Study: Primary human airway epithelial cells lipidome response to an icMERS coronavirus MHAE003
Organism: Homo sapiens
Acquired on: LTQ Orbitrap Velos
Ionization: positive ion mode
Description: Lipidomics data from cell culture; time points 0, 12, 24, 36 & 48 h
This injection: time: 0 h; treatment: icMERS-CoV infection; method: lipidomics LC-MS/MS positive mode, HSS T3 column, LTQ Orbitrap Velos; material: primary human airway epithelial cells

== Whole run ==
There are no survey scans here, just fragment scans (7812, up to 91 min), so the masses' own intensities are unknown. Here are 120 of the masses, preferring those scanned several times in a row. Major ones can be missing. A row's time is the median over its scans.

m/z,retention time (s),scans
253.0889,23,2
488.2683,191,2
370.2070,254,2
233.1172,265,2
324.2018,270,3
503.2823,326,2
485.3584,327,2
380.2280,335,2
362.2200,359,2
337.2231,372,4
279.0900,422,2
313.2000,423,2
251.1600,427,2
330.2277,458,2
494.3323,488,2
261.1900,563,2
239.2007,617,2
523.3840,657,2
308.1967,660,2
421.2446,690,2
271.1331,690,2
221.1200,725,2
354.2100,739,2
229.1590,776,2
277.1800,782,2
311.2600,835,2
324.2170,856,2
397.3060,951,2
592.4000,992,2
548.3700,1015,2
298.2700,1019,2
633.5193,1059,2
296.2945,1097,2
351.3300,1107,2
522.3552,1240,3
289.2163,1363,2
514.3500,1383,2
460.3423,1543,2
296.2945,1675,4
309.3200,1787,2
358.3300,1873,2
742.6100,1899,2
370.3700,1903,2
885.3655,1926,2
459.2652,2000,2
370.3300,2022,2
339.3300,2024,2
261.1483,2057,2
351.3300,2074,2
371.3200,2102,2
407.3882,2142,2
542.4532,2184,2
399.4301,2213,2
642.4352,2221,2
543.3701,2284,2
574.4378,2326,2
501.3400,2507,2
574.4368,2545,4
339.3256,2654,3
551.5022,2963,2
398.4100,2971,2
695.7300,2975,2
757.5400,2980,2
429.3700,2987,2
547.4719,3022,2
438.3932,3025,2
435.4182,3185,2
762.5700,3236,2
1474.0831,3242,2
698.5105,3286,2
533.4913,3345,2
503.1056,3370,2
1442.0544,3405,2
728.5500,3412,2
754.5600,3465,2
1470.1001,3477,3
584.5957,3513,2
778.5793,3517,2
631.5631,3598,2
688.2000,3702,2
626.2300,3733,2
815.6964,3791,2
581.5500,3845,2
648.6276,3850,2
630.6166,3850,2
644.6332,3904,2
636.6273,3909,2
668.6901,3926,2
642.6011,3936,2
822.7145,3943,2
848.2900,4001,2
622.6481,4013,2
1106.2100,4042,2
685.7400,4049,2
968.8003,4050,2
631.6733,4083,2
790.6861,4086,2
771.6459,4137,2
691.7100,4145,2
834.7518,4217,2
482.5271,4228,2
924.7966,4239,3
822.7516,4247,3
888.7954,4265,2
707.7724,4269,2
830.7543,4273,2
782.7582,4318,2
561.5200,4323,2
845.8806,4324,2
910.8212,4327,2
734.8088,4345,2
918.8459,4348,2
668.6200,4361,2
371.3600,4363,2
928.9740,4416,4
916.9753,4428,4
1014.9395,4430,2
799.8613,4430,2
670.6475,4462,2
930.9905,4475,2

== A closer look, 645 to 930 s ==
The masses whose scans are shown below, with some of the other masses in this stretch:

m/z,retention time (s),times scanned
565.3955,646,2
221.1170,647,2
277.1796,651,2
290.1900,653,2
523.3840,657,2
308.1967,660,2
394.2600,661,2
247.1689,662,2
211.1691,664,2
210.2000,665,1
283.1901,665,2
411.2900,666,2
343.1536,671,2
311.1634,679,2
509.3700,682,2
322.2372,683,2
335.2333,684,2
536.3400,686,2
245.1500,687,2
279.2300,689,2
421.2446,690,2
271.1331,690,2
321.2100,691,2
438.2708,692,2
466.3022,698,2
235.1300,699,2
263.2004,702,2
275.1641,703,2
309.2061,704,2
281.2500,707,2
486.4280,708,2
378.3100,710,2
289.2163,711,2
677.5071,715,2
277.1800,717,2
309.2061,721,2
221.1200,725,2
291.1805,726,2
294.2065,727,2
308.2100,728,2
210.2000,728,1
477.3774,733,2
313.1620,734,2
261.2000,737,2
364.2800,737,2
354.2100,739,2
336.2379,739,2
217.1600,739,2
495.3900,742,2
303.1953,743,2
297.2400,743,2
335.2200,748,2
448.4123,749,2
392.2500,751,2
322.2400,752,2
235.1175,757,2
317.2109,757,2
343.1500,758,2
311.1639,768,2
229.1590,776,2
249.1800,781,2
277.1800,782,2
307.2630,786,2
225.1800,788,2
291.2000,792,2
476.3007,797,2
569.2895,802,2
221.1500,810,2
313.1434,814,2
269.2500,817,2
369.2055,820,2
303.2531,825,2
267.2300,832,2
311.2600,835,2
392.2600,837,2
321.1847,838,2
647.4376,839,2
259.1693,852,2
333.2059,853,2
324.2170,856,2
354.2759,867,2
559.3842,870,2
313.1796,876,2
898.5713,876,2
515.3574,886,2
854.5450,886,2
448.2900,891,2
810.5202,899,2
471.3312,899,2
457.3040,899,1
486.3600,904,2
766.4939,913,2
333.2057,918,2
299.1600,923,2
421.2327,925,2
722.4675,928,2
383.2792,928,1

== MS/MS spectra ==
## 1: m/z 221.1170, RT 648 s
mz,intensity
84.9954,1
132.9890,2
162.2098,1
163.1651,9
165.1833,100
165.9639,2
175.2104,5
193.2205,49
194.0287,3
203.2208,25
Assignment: The ion is C13H17O3+. This scan alone may not settle the call. Much of the strong signal is not assigned to this ion.

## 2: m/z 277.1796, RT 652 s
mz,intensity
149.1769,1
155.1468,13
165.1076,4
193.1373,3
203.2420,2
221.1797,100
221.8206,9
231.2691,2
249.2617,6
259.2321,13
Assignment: Ion formula probably C17H25O3+. This ion alone may not settle the call. Much of the strong signal is not assigned to this ion.

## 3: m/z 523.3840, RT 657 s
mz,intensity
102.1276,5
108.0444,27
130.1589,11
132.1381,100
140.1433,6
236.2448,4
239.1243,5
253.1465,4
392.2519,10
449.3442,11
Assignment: Low-mass fragments fit 140.1433 C9H18N+, 132.1381 C7H18NO+, 130.1589 C8H20N+.

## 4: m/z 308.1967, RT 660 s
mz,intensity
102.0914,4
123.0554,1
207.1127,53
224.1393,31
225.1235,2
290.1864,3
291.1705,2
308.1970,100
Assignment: The ion is C16H26N3O3+.
Peak formulas, by exact mass: 308.1970: precursor; 291.1705: C16H23N2O3+; 290.1864: C16H24N3O2+; 225.1235: C11H17N2O3+; 224.1393: C11H18N3O2+; 207.1127: C11H15N2O2+; 102.0914: C5H12NO+

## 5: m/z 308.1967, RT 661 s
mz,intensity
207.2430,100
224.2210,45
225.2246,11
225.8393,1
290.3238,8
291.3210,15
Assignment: The ion is C16H26N3O3+. This scan alone may not settle the call. Much of the strong signal is not assigned to this ion.

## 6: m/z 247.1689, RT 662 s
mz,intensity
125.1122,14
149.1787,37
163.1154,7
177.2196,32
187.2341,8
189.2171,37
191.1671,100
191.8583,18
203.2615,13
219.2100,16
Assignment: The ion is C16H23O2+. This scan alone may not settle the call. Much of the strong signal is not assigned to this ion.

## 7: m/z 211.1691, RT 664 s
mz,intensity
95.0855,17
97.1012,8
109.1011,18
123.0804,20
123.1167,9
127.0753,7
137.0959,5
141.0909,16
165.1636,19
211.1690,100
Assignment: Likely formula C13H22O2 ([M+H]+, ion C13H23O2+).
Peak formulas, by exact mass: 211.1690: precursor; 165.1636: C12H21+; 141.0909: C8H13O2+; 137.0959: C9H13O+; 127.0753: C7H11O2+; 123.1167: C9H15+; 123.0804: C8H11O+; 109.1011: C8H13+; 97.1012: C7H13+; 95.0855: C7H11+
Possible structures for C13H22O2 [M+H]+ (probability): 2-heptyl-3,4-dimethyl-2H-furan-5-one, CCCCCCCC1OC(=O)C(C)=C1C, p=17%; 5-methyl-3-(5-methylheptyl)furan-2(5H)-one, CCC(C)CCCCC1=CC(C)OC1=O, p=4%; 3-nonylideneoxolan-2-one, CCCCCCCCC=C1CCOC1=O, p=3%; something else, p=76%

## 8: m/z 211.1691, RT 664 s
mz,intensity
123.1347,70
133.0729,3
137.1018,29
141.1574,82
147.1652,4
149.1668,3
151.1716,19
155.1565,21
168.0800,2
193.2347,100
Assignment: The ion is C13H23O2+. This scan alone may not settle the call. Much of the strong signal is not assigned to this ion.

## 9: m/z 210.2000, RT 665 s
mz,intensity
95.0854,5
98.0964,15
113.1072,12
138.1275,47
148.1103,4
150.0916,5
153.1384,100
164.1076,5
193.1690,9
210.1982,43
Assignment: No annotation.

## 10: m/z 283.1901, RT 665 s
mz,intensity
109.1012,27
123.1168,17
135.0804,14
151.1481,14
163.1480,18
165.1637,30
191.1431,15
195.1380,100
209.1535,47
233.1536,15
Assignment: Likely formula C16H26O4 ([M+H]+, ion C16H27O4+).
Peak formulas, by exact mass: 233.1536: C15H21O2+; 209.1535: C13H21O2+; 195.1380: C12H19O2+; 191.1431: C13H19O+; 165.1637: C12H21+; 163.1480: C12H19+; 151.1481: C11H19+; 135.0804: C9H11O+; 123.1168: C9H15+; 109.1012: C8H13+

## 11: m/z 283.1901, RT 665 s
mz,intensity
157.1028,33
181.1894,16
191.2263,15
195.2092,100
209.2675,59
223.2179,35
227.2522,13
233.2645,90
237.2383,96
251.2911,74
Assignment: Ion formula probably C16H27O4+. This scan alone may not settle the call. Much of the strong signal is not assigned to this ion.

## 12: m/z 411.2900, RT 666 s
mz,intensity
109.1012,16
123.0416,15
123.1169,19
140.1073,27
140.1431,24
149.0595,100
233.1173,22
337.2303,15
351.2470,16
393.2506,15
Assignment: Low-mass fragments fit 140.1431 C9H18N+, 140.1073 C8H14NO+, 123.1169 C9H15+, 109.1012 C8H13+.

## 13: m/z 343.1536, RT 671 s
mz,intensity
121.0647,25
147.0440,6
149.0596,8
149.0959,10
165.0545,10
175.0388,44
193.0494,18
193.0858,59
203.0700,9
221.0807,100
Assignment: Likely formula C20H22O5 ([M+H]+, ion C20H23O5+).
Peak formulas, by exact mass: 221.0807: C12H13O4+; 203.0700: C12H11O3+; 193.0858: C11H13O3+; 193.0494: C10H9O4+; 175.0388: C10H7O3+; 165.0545: C9H9O3+; 149.0959: C10H13O+; 149.0596: C9H9O2+; 147.0440: C9H7O2+; 121.0647: C8H9O+

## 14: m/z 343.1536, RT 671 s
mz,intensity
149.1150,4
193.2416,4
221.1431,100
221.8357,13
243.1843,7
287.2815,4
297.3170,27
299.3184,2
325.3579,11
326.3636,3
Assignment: The ion is C20H23O5+. This scan alone may not settle the call. Much of the strong signal is not assigned to this ion.

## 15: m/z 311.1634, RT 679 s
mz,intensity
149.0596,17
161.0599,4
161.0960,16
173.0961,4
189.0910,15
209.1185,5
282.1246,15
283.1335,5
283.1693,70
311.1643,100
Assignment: The ion is C20H23O3+.
Peak formulas, by exact mass: 311.1643: precursor; 283.1693: C19H23O2+; 283.1335: C18H19O3+; 282.1246: C18H18O3+•; 189.0910: C12H13O2+; 173.0961: C12H13O+; 161.0960: C11H13O+; 161.0599: C10H9O2+; 149.0596: C9H9O2+

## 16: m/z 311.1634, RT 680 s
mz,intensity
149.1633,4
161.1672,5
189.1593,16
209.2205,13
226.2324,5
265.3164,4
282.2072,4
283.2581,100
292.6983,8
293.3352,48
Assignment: The ion is C20H23O3+. This scan alone may not settle the call. Much of the strong signal is not assigned to this ion.

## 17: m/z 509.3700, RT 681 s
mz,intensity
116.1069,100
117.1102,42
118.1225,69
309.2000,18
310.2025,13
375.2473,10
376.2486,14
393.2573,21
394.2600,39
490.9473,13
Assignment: Low-mass fragments fit 118.1225 C6H16NO+.

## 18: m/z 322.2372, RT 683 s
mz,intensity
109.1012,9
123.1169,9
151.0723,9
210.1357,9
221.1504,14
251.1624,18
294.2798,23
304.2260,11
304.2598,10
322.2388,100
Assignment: Ion formula probably C19H32NO3+. This scan alone may not settle the call.

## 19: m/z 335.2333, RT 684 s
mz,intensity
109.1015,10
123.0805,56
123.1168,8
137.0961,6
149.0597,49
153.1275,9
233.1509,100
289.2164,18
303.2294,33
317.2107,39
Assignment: Low-mass fragments fit 123.1168 C9H15+, 109.1015 C8H13+.

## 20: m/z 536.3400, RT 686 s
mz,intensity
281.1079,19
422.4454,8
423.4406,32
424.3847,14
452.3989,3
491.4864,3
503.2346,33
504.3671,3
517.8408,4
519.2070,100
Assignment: Likely siloxane background ion. This scan alone may not settle the call.

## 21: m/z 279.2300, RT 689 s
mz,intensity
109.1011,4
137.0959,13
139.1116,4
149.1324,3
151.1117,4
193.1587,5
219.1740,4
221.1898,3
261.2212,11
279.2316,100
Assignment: The ion is C18H31O2+.
Peak formulas, by exact mass: 279.2316: precursor; 261.2212: C18H29O+; 221.1898: C15H25O+; 219.1740: C15H23O+; 193.1587: C13H21O+; 151.1117: C10H15O+; 149.1324: C11H17+; 139.1116: C9H15O+; 137.0959: C9H13O+; 109.1011: C8H13+

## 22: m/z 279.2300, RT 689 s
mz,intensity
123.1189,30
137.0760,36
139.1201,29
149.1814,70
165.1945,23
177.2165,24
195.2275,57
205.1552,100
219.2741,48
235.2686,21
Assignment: The ion is C18H31O2+. This scan alone may not settle the call. Much of the strong signal is not assigned to this ion.

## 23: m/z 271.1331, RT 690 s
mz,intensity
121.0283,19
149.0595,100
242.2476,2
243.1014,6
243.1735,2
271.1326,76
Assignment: Likely bis(4-ethoxyphenyl)methanone, CCOc1ccc(C(=O)c2ccc(OCC)cc2)cc1 (C17H18O3, [M+H]+). Likely class: Benzene and substituted derivatives.
Peak formulas, by exact mass: 271.1326: precursor; 243.1014: C15H15O3+; 149.0595: C9H9O2+ from *C(=O)c1ccc(OCC)cc1; 121.0283: C7H5O2+
Possible structures for C17H18O3 [M+H]+ (probability): bis(4-ethoxyphenyl)methanone, CCOc1ccc(C(=O)c2ccc(OCC)cc2)cc1, p=75%; bis(3-ethyl-4-hydroxyphenyl)methanone, CCc1cc(C(=O)c2ccc(O)c(CC)c2)ccc1O, p=3%; something else, p=22%

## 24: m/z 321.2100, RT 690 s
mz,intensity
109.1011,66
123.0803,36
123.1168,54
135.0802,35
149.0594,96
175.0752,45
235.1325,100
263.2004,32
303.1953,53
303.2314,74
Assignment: Low-mass fragments fit 123.1168 C9H15+, 109.1011 C8H13+.

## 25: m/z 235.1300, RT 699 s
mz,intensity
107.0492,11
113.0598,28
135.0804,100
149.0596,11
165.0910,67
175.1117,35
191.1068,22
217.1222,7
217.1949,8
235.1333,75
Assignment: Likely formula C14H18O3 ([M+H]+, ion C14H19O3+).
Peak formulas, by exact mass: 235.1333: precursor; 217.1222: C14H17O2+; 191.1068: C12H15O2+; 175.1117: C12H15O+; 165.0910: C10H13O2+; 149.0596: C9H9O2+; 135.0804: C9H11O+; 113.0598: C6H9O2+; 107.0492: C7H7O+

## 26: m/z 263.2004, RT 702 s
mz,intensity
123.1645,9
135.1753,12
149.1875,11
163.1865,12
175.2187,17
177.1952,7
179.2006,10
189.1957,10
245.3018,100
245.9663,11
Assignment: Ion formula probably C17H27O2+. This scan alone may not settle the call. Much of the strong signal is not assigned to this ion.

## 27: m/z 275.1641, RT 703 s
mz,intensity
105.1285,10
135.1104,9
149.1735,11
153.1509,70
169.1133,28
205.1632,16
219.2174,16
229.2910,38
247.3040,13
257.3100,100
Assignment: The ion is C17H23O3+. This scan alone may not settle the call. Much of the strong signal is not assigned to this ion.

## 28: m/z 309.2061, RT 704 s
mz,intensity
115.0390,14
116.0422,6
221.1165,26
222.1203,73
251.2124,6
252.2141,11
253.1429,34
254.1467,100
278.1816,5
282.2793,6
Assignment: The ion is C18H29O4+. This scan alone may not settle the call. Much of the strong signal is not assigned to this ion.

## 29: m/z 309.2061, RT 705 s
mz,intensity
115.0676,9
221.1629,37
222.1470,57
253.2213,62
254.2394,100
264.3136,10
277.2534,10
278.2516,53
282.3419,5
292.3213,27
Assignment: The ion is C18H29O4+. This scan alone may not settle the call. Much of the strong signal is not assigned to this ion.

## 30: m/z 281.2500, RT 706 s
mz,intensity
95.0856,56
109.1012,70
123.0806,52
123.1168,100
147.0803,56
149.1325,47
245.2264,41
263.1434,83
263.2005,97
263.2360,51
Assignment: Unassigned.

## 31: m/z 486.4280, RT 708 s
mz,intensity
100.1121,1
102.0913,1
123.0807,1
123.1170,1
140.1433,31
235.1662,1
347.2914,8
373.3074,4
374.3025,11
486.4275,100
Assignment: Ion formula probably C28H52N7+.
Peak formulas, by exact mass: 486.4275: precursor; 374.3025: C20H36N7+; 373.3074: C21H37N6+; 347.2914: C19H35N6+; 140.1433: C9H18N+
Possible structures for C28H51N7 [M+H]+ (probability): CCCCCCCCN(c1nc(N2CCCC2)nc(N2CCCC2)n1)C1CC(C)(C)NC(C)(C)C1, p=18%; something else, p=82%

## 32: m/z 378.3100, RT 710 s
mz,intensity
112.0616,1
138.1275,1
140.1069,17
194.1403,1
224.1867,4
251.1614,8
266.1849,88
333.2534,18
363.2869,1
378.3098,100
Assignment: Candidate ion formulas, none certain: C22H40N3O2+, score 0.49. Neutral losses: C2H7N to 333.2534.

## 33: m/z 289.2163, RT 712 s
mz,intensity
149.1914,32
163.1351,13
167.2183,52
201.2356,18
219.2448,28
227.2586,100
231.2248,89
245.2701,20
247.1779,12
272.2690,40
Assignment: The ion is C19H29O2+. This scan alone may not settle the call. Much of the strong signal is not assigned to this ion.

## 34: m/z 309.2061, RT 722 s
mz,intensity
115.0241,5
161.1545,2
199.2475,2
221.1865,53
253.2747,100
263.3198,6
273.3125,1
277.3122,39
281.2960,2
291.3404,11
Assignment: The ion is C18H29O4+. This scan alone may not settle the call. Much of the strong signal is not assigned to this ion.

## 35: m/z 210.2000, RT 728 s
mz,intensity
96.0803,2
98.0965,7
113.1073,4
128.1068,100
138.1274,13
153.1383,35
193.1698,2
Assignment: Unassigned.

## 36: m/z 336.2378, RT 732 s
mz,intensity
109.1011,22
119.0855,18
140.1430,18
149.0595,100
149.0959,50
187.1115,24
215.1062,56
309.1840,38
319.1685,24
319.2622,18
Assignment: Low-mass fragments fit 140.1430 C9H18N+, 119.0855 C9H11+, 109.1011 C8H13+.

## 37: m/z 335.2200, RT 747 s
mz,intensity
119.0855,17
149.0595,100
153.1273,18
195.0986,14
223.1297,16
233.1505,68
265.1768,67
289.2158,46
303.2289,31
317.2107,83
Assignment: Neutral losses: H2O to 317.2107, CH2O2 to 289.2158. Low-mass fragments fit 119.0855 C9H11+.

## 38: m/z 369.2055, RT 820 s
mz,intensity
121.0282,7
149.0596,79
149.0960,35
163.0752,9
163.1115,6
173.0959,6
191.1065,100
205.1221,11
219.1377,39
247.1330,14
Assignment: The ion is C23H29O4+. Likely class: Organooxygen compounds.
Peak formulas, by exact mass: 247.1330: C15H19O3+; 219.1377: C14H19O2+; 205.1221: C13H17O2+; 191.1065: C12H15O2+; 173.0959: C12H13O+; 163.1115: C11H15O+; 163.0752: C10H11O2+; 149.0960: C10H13O+; 149.0596: C9H9O2+; 121.0282: C7H5O2+

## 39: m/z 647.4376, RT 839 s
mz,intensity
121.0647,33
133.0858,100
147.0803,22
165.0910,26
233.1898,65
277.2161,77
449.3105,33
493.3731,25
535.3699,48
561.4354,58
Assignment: Likely formula C34H62O11 ([M+H]+, ion C34H63O11+).
Peak formulas, by exact mass: 561.4354: C31H61O8+; 493.3731: C26H53O8+; 449.3105: C23H45O8+; 277.2161: C18H29O2+; 233.1898: C16H25O+; 165.0910: C10H13O2+; 147.0803: C10H11O+; 133.0858: C6H13O3+; 121.0647: C8H9O+
Possible structures for C34H62O11 [M+H]+ (probability): Oxtoxynol-10, CC(C)(C)CC(C)(C)c1ccc(OCCOCCOCCOCCOCCOCCOCCOCCOCCOCCO)cc1, p=45%; CCCCCCCCc1ccc(OCCOCCOCCOCCOCCOCCOCCOCCOCCOCCO)cc1, p=10%; CC(C)(C)CC(C)(C)c1ccccc1OCCOCCOCCOCCOCCOCCOCCOCCOCCOCCO, p=4%; something else, p=41%

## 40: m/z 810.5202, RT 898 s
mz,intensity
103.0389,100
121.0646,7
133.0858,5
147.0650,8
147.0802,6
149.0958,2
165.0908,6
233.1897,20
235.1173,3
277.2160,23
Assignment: Likely formula C40H72O15 ([M+NH4]+, ion C40H76NO15+). Likely class: Benzene and substituted derivatives.
Peak formulas, by exact mass: 277.2160: C18H29O2+; 233.1897: C16H25O+; 165.0908: C10H13O2+; 147.0802: C10H11O+; 147.0650: C6H11O4+; 133.0858: C6H13O3+; 121.0646: C8H9O+; 103.0389: C4H7O3+
Possible structures for C40H72O15 [M+NH4]+ (probability): CCCCCCCCc1ccc(OCCOCCOCCOCCOCCOCCOCCOCCOCCOCCOCCOCCOCC(=O)O)cc1, p=25%; CC(C)(C)CC(C)(C)c1ccc(OCCOCCOCCOCCOCCOCCOCCOCCOCCOCCOCCOCCOCC(=O)O)cc1 (in silico), p=13%; something else, p=62%

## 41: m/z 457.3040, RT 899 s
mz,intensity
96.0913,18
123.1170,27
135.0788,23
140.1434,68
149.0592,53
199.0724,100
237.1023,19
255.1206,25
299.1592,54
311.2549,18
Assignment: Low-mass fragments fit 140.1434 C9H18N+, 123.1170 C9H15+.

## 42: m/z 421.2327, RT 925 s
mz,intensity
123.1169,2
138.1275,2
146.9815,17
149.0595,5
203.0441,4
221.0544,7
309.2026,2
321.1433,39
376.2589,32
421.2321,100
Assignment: [M+Na]+ of C18H39O7P; a weak lead is Tri(butoxyethyl)phosphate, CCCCOCCOP(=O)(OCCOCCCC)OCCOCCCC or something close to it. Likely class: Organic phosphoric acids and derivatives.
Peak formulas, by exact mass: 421.2321: precursor; 321.1433: C12H27NaO6P+; 221.0544: C6H15NaO5P+; 203.0441: C6H13NaO4P+; 149.0595: C9H9O2+; 146.9815: C2H5NaO4P+; 123.1169: C9H15+

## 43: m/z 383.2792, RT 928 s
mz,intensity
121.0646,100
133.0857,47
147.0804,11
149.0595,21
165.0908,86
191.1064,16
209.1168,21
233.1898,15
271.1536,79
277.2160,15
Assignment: Likely Triton X-45(n=4), CC(C)(C)CC(C)(C)c1ccc(OCCOCCOCCOCCO)cc1 (C22H38O5, [M+H]+). Likely class: Benzene and substituted derivatives.
Peak formulas, by exact mass: 277.2160: C18H29O2+ from *CCOCCOc1ccc(C(C)(C)CC(C)(C)C)cc1; 271.1536: C14H23O5+ from *c1ccc(OCCOCCOCCOCCO)cc1; 233.1898: C16H25O+ from *CCOc1ccc(C(C)(C)CC(C)(C)C)cc1; 209.1168: C12H17O3+; 191.1064: C12H15O2+; 165.0908: C10H13O2+; 149.0595: C9H9O2+; 147.0804: C10H11O+; 121.0646: C8H9O+
Possible structures for C22H38O5 [M+H]+ (probability): Triton X-45(n=4), CC(C)(C)CC(C)(C)c1ccc(OCCOCCOCCOCCO)cc1, p=75%; something else, p=25%

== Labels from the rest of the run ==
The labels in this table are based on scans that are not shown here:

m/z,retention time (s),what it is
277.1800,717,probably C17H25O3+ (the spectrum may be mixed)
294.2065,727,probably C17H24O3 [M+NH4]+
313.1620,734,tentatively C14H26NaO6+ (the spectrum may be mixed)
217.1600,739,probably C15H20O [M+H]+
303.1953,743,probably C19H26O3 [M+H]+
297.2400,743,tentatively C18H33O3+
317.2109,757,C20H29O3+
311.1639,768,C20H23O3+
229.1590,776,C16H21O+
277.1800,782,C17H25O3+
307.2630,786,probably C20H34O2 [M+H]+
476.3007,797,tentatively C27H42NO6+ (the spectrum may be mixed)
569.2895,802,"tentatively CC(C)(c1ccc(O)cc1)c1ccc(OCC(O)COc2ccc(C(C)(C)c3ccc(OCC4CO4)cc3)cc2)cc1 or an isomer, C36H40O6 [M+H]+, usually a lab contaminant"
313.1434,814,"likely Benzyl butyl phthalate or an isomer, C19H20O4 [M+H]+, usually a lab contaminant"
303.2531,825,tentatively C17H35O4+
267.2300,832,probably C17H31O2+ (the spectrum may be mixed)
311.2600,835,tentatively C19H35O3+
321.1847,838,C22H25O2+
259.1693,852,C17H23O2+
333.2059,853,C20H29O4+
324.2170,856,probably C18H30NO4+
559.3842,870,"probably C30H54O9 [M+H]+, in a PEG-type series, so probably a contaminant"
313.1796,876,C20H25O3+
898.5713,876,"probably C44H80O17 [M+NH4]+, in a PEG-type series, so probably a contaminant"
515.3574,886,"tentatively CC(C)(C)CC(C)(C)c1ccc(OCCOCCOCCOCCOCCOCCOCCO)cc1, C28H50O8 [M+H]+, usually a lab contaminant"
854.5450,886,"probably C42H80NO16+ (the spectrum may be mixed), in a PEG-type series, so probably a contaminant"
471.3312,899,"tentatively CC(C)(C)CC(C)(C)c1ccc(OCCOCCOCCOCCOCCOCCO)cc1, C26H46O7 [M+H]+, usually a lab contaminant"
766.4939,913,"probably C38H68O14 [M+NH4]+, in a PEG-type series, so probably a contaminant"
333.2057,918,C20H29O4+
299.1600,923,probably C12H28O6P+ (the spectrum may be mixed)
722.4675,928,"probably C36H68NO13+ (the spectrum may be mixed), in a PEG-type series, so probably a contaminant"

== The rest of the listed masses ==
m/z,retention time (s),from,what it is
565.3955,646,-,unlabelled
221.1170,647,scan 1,probably C13H17O3+ (the spectrum may be mixed)
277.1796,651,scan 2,tentatively C17H25O3+ (the spectrum may be mixed)
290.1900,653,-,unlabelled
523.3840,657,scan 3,unlabelled
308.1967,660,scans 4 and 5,C16H26N3O3+
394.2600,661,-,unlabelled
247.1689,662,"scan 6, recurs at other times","probably C16H23O2+ (the spectrum may be mixed) (perhaps background, or a peak's tail)"
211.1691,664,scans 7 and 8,probably C13H22O2 [M+H]+
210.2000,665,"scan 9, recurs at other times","unlabelled (perhaps background, or a peak's tail)"
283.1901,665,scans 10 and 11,probably C16H26O4 [M+H]+
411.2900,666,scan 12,unlabelled
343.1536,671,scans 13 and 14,probably C20H22O5 [M+H]+
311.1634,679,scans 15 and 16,C20H23O3+
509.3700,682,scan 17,unlabelled
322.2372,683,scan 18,tentatively C19H32NO3+
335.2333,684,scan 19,unlabelled
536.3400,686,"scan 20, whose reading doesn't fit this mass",unlabelled
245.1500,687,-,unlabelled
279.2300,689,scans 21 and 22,C18H31O2+
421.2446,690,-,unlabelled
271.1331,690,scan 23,"likely bis(4-ethoxyphenyl)methanone, C17H18O3 [M+H]+"
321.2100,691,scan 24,unlabelled
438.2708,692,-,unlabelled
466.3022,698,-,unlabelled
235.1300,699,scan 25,probably C14H18O3 [M+H]+
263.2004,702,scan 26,tentatively C17H27O2+ (the spectrum may be mixed)
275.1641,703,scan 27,probably C17H23O3+ (the spectrum may be mixed)
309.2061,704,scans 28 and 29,probably C18H29O4+ (the spectrum may be mixed)
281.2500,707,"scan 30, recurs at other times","unlabelled (perhaps background, or a peak's tail)"
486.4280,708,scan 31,tentatively C28H52N7+
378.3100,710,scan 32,unlabelled
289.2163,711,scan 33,probably C19H29O2+ (the spectrum may be mixed)
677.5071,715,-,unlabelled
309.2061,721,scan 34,probably C18H29O4+ (the spectrum may be mixed)
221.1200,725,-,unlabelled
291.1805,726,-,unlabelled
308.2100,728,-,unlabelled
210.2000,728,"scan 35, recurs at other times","unlabelled (perhaps background, or a peak's tail)"
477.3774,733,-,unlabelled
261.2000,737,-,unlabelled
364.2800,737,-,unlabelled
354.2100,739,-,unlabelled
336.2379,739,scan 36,unlabelled
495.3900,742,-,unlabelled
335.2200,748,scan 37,unlabelled
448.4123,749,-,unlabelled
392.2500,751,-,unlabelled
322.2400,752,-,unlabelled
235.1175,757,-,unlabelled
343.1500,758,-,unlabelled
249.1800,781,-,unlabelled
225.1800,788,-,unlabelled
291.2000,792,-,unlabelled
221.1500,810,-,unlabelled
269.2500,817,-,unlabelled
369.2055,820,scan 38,C23H29O4+
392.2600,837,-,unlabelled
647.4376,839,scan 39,"probably C34H62O11 [M+H]+, in a PEG-type series, so probably a contaminant"
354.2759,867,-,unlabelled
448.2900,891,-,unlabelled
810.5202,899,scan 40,"probably C40H72O15 [M+NH4]+, in a PEG-type series, so probably a contaminant"
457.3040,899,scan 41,unlabelled
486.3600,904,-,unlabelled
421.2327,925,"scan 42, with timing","tentatively Tri(butoxyethyl)phosphate or an isomer, C18H39O7P [M+Na]+, usually a lab contaminant, though it may just be [M+K]+ of the molecule that gives 383.2792 (likely Triton X-45(n=4)), usually a lab contaminant"
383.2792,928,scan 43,"likely Triton X-45(n=4), C22H38O5 [M+H]+, usually a lab contaminant"